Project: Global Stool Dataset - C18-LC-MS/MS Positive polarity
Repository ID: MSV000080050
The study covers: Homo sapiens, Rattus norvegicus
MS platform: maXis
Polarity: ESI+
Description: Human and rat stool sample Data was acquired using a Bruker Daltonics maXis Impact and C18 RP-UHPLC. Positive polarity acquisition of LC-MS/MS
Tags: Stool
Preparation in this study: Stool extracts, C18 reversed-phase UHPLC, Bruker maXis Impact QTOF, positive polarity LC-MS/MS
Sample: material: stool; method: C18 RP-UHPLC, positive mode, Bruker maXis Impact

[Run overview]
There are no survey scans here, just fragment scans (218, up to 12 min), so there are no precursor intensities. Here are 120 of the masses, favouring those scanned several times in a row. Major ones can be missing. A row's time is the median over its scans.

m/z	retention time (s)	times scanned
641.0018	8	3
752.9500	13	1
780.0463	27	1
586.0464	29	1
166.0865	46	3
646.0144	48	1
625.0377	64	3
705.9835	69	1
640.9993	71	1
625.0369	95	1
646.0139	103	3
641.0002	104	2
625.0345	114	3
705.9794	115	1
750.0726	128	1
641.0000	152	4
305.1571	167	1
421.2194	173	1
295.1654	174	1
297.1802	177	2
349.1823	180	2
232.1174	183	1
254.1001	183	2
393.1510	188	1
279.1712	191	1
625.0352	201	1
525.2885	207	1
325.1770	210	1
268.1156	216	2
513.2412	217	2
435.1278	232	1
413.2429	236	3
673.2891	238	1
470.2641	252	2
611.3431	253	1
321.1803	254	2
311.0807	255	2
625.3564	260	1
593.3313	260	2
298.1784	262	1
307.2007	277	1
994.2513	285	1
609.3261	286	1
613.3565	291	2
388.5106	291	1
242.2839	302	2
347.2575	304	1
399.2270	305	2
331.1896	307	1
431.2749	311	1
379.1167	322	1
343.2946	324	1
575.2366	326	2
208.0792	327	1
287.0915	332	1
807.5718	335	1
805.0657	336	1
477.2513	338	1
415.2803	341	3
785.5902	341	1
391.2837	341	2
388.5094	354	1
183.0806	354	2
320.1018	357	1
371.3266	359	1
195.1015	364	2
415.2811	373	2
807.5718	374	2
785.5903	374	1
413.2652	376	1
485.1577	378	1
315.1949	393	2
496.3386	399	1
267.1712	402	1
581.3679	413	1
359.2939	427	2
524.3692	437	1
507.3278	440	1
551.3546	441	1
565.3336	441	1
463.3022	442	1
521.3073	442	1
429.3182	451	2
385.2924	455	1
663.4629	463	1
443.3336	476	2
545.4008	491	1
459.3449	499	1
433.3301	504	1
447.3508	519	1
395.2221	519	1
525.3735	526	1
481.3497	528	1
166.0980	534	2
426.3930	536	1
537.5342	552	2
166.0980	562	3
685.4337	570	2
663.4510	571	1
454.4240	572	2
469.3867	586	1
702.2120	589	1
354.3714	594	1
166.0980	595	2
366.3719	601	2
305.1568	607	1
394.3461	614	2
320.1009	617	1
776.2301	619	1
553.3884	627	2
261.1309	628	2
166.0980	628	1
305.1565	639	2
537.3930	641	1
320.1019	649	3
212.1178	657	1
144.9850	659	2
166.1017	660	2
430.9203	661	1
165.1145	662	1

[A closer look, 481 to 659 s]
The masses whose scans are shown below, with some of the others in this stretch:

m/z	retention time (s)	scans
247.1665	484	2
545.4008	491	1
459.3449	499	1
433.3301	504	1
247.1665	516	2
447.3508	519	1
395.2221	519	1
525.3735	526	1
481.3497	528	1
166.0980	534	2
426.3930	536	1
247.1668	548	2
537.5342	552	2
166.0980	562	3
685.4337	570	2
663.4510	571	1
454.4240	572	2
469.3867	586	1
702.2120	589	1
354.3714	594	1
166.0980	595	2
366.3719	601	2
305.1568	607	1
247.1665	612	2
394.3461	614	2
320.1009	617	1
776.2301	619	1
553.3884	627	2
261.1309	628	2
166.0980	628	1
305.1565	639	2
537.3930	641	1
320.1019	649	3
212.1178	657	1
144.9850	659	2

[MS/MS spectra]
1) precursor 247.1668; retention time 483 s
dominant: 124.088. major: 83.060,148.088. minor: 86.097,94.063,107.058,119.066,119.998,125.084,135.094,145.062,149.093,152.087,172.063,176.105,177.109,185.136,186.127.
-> Tentative composition C12H19N6+. A better scan would help confirm this.
Fragment ions: 83.060 = C4H7N2+ (C8H12N4 lost); 86.097 = C5H12N+ (C7H7N5 lost); 124.088 = C6H10N3+ (C6H9N3 lost); 148.088 = C8H10N3+ (C4H9N3 lost)

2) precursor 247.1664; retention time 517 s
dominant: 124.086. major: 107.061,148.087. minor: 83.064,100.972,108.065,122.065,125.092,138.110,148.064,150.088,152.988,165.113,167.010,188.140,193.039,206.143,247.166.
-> Ion formula C12H19N6+; adduct and structure open. A better scan would help confirm this.
Fragment ions: 107.061 = C6H7N2+ (C6H12N4 lost); 124.086 = C6H10N3+ (C6H9N3 lost); 148.087 = C8H10N3+ (C4H9N3 lost); 165.113 = C8H13N4+ (C4H6N2 lost); 247.166 = C12H19N6+ (precursor)

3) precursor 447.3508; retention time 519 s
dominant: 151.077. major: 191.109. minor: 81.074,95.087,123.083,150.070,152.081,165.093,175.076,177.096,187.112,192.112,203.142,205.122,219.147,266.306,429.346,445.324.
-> Candidate ion formulas, none certain: C25H51O4S+, score 0.13. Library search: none.

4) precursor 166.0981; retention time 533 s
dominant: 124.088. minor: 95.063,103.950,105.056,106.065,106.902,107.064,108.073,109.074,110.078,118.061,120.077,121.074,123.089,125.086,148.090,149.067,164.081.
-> Ion C8H12N3O+, likely [M+H]+ of C8H11N3O; structure open. A better scan would help confirm this.
Candidates for C8H11N3O [M+H]+, with the chance of each: CC(=O)Nc1ccc(C)c(N)n1 (in silico) (0.04); CC(=O)Nc1nc(N)ccc1C (in silico) (0.04); CC(=O)Nc1cc(C)cc(N)n1 (in silico) (0.04); not listed (0.88)
Fragment ions: 106.065 = C7H8N+ (CH4N2O lost); 124.088 = C6H10N3+ (C2H2O lost)

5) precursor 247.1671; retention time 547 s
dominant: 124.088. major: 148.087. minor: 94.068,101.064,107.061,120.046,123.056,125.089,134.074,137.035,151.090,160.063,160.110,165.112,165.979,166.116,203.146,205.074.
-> Ion formula C12H19N6+; adduct and structure open. A better scan would help confirm this.
Fragment ions: 107.061 = C6H7N2+ (C6H12N4 lost); 124.088 = C6H10N3+ (C6H9N3 lost); 148.087 = C8H10N3+ (C4H9N3 lost); 165.112 = C8H13N4+ (C4H6N2 lost)

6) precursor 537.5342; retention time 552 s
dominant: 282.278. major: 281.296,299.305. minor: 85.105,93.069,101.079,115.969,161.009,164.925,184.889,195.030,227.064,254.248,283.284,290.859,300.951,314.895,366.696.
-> Tentative composition C34H69N2O2+.
Candidates for C34H68N2O2 [M+H]+, with the chance of each: N-[2-(hexadecanoylamino)ethyl]hexadecanamide, CCCCCCCCCCCCCCCC(=O)NCCNC(=O)CCCCCCCCCCCCCCC (0.34); not listed (0.66)
Fragment ions: 93.069 = C7H9+; 254.248 = C16H32NO+; 281.296 = C18H37N2+; 282.278 = C18H36NO+; 299.305 = C18H39N2O+

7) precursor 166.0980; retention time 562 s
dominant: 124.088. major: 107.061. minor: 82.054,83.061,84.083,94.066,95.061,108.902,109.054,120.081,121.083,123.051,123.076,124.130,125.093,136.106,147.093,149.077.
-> Tentative composition C8H12N3O+.

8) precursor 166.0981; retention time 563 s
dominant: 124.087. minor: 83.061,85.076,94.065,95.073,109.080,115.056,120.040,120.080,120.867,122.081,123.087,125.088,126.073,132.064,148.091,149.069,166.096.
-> Tentative composition C8H12N3O+.
Candidates for C8H11N3O [M+H]+, with the chance of each: N-(2,4-diaminophenyl)acetamide, CC(=O)Nc1ccc(N)cc1N (0.07); CC(=O)Nc1ccc(C)c(N)n1 (in silico) (0.04); not listed (0.89)
Fragment ions: 83.061 = C4H7N2+ (C4H5NO lost); 85.076 = C4H9N2+ (C4H3NO lost); 94.065 = C6H8N+ (C2H4N2O lost); 124.087 = C6H10N3+ (C2H2O lost); 166.096 = C8H12N3O+ (precursor)

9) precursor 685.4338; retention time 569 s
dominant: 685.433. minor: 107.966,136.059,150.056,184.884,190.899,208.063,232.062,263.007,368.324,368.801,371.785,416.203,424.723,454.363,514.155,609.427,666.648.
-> Ion formula C42H63NaO4P+; adduct and structure open. This ion alone may not settle the call.

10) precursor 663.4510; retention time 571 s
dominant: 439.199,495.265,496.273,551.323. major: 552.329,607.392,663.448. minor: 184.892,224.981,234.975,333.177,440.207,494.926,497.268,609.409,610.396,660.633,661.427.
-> Tentatively Tris(2,4-di-tert-butylphenyl)phosphate, CC(C)(C)c1ccc(OP(=O)(Oc2ccc(C(C)(C)C)cc2C(C)(C)C)Oc2ccc(C(C)(C)C)cc2C(C)(C)C)c(C(C)(C)C)c1 (C42H63O4P, [M+H]+).

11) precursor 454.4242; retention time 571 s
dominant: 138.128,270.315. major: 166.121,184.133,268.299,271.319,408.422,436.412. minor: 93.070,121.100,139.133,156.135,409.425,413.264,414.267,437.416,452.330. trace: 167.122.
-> Tentatively 10-(octadecylamino)-10-oxodecanoic acid, CCCCCCCCCCCCCCCCCCNC(=O)CCCCCCCCC(=O)O or a related isomer (C28H55NO3, [M+H]+).
Fragment ions: 93.070 = C7H9+; 121.100 = C9H13+; 138.128 = C9H16N+; 166.121 = C10H16NO+; 184.133 = C10H18NO2+; 268.299 = C18H38N+ (C10H18O3 lost); 270.315 = C18H40N+ (C10H16O3 lost); 408.422 = C27H54NO+ (CH2O2 lost); 436.412 = C28H54NO2+ (H2O lost)

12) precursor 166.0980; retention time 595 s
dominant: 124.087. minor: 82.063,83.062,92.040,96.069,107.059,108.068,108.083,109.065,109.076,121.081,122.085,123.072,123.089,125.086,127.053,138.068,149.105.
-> Tentative composition C8H12N3O+.
Candidates for C8H11N3O [M+H]+, with the chance of each: CC(=O)Nc1ccc(C)c(N)n1 (in silico) (0.06); CC(=O)Nc1nc(N)ccc1C (in silico) (0.03); CC(=O)Nc1cc(C)cc(N)n1 (in silico) (0.03); not listed (0.88)
Fragment ions: 83.062 = C4H7N2+ (C4H5NO lost); 107.059 = C6H7N2+ (C2H5NO lost); 109.065 = C7H9O+ (CH3N3 lost); 109.076 = C6H9N2+ (C2H3NO lost); 124.087 = C6H10N3+ (C2H2O lost)

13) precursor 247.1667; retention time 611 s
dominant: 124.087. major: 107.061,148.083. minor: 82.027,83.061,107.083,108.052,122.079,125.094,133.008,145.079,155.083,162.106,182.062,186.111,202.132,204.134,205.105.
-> Ion formula C12H19N6+; adduct and structure open. A better scan would help confirm this.
Fragment ions: 83.061 = C4H7N2+ (C8H12N4 lost); 107.061 = C6H7N2+ (C6H12N4 lost); 124.087 = C6H10N3+ (C6H9N3 lost)

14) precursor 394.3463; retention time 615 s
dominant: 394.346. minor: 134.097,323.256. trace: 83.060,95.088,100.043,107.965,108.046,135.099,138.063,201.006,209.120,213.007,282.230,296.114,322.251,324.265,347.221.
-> Tentatively DODPA, CC(C)(C)CC(C)(C)c1ccc(Nc2ccc(C(C)(C)CC(C)(C)C)cc2)cc1 or a related isomer (C28H43N, [M+H]+).

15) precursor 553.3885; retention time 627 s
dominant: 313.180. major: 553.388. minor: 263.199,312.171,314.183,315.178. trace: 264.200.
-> Tentative composition C30H58NaO5S+.
Candidates for C30H58O5S [M+Na]+, with the chance of each: Didodecyl 3,3'-sulphinylbispropionate, CCCCCCCCCCCCOC(=O)CC[S+]([O-])CCC(=O)OCCCCCCCCCCCC (0.35); not listed (0.65)
Fragment ions: 313.180 = C15H30NaO3S+; 553.388 = C30H58NaO5S+ (precursor)

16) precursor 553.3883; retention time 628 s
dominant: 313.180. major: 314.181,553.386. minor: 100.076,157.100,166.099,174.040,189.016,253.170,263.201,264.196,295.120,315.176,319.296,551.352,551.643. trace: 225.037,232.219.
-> Tentatively vitamin e succinate, Cc1c(C)c2c(c(C)c1OC(=O)CCC(=O)O)CCC(C)(CCCC(C)CCCC(C)CCCC(C)C)O2 or a related isomer (C33H54O5, [M+Na]+). A better scan would help confirm this.
Fragment ions: 189.016 = C8H6NaO4+; 263.201 = C17H27O2+; 319.296 = C20H40NaO+; 553.386 = C33H54NaO5+ (precursor)

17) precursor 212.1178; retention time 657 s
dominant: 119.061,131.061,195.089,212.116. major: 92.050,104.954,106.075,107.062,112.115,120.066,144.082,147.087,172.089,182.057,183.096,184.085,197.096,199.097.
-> Small ions: 92.050 C6H6N+. Formula: undetermined. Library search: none.

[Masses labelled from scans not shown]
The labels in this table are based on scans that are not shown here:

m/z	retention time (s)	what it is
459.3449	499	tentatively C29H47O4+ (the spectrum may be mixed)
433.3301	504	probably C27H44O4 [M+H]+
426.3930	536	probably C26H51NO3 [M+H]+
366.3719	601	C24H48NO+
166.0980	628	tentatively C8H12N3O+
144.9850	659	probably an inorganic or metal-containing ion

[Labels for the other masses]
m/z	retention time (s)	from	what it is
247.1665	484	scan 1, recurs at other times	tentatively C12H19N6+ (perhaps background, or a peak's tail)
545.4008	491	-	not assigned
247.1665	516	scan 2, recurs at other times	probably C12H19N6+ (perhaps background, or a peak's tail)
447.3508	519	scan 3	not assigned
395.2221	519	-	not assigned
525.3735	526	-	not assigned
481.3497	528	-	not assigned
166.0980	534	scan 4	probably C8H11N3O [M+H]+
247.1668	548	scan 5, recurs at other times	probably C12H19N6+ (perhaps background, or a peak's tail)
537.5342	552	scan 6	tentatively C34H69N2O2+
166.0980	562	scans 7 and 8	tentatively C8H12N3O+
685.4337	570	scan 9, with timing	probably [M+Na]+ of the molecule that gives 663.4510 (tentatively Tris(2,4-di-tert-butylphenyl)phosphate), usually a lab contaminant
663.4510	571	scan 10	tentatively Tris(2,4-di-tert-butylphenyl)phosphate, C42H63O4P [M+H]+, usually a lab contaminant
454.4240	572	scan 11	tentatively 10-(octadecylamino)-10-oxodecanoic acid or an isomer, C28H55NO3 [M+H]+, usually a lab contaminant
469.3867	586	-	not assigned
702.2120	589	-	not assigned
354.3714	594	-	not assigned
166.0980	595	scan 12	tentatively C8H12N3O+
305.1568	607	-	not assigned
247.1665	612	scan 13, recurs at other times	probably C12H19N6+ (perhaps background, or a peak's tail)
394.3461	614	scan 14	tentatively DODPA or an isomer, C28H43N [M+H]+, usually a lab contaminant
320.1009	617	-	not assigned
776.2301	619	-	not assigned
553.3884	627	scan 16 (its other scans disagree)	tentatively vitamin e succinate or an isomer, C33H54O5 [M+Na]+
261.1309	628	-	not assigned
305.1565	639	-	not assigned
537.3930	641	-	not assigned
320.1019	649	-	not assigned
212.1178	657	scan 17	not assigned

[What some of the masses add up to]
- At 571 s, 2 masses probably come from one molecule, tentatively Tris(2,4-di-tert-butylphenyl)phosphate (C42H63O4P), usually a lab contaminant: 663.4510 [M+H]+ and 685.4337 [M+Na]+.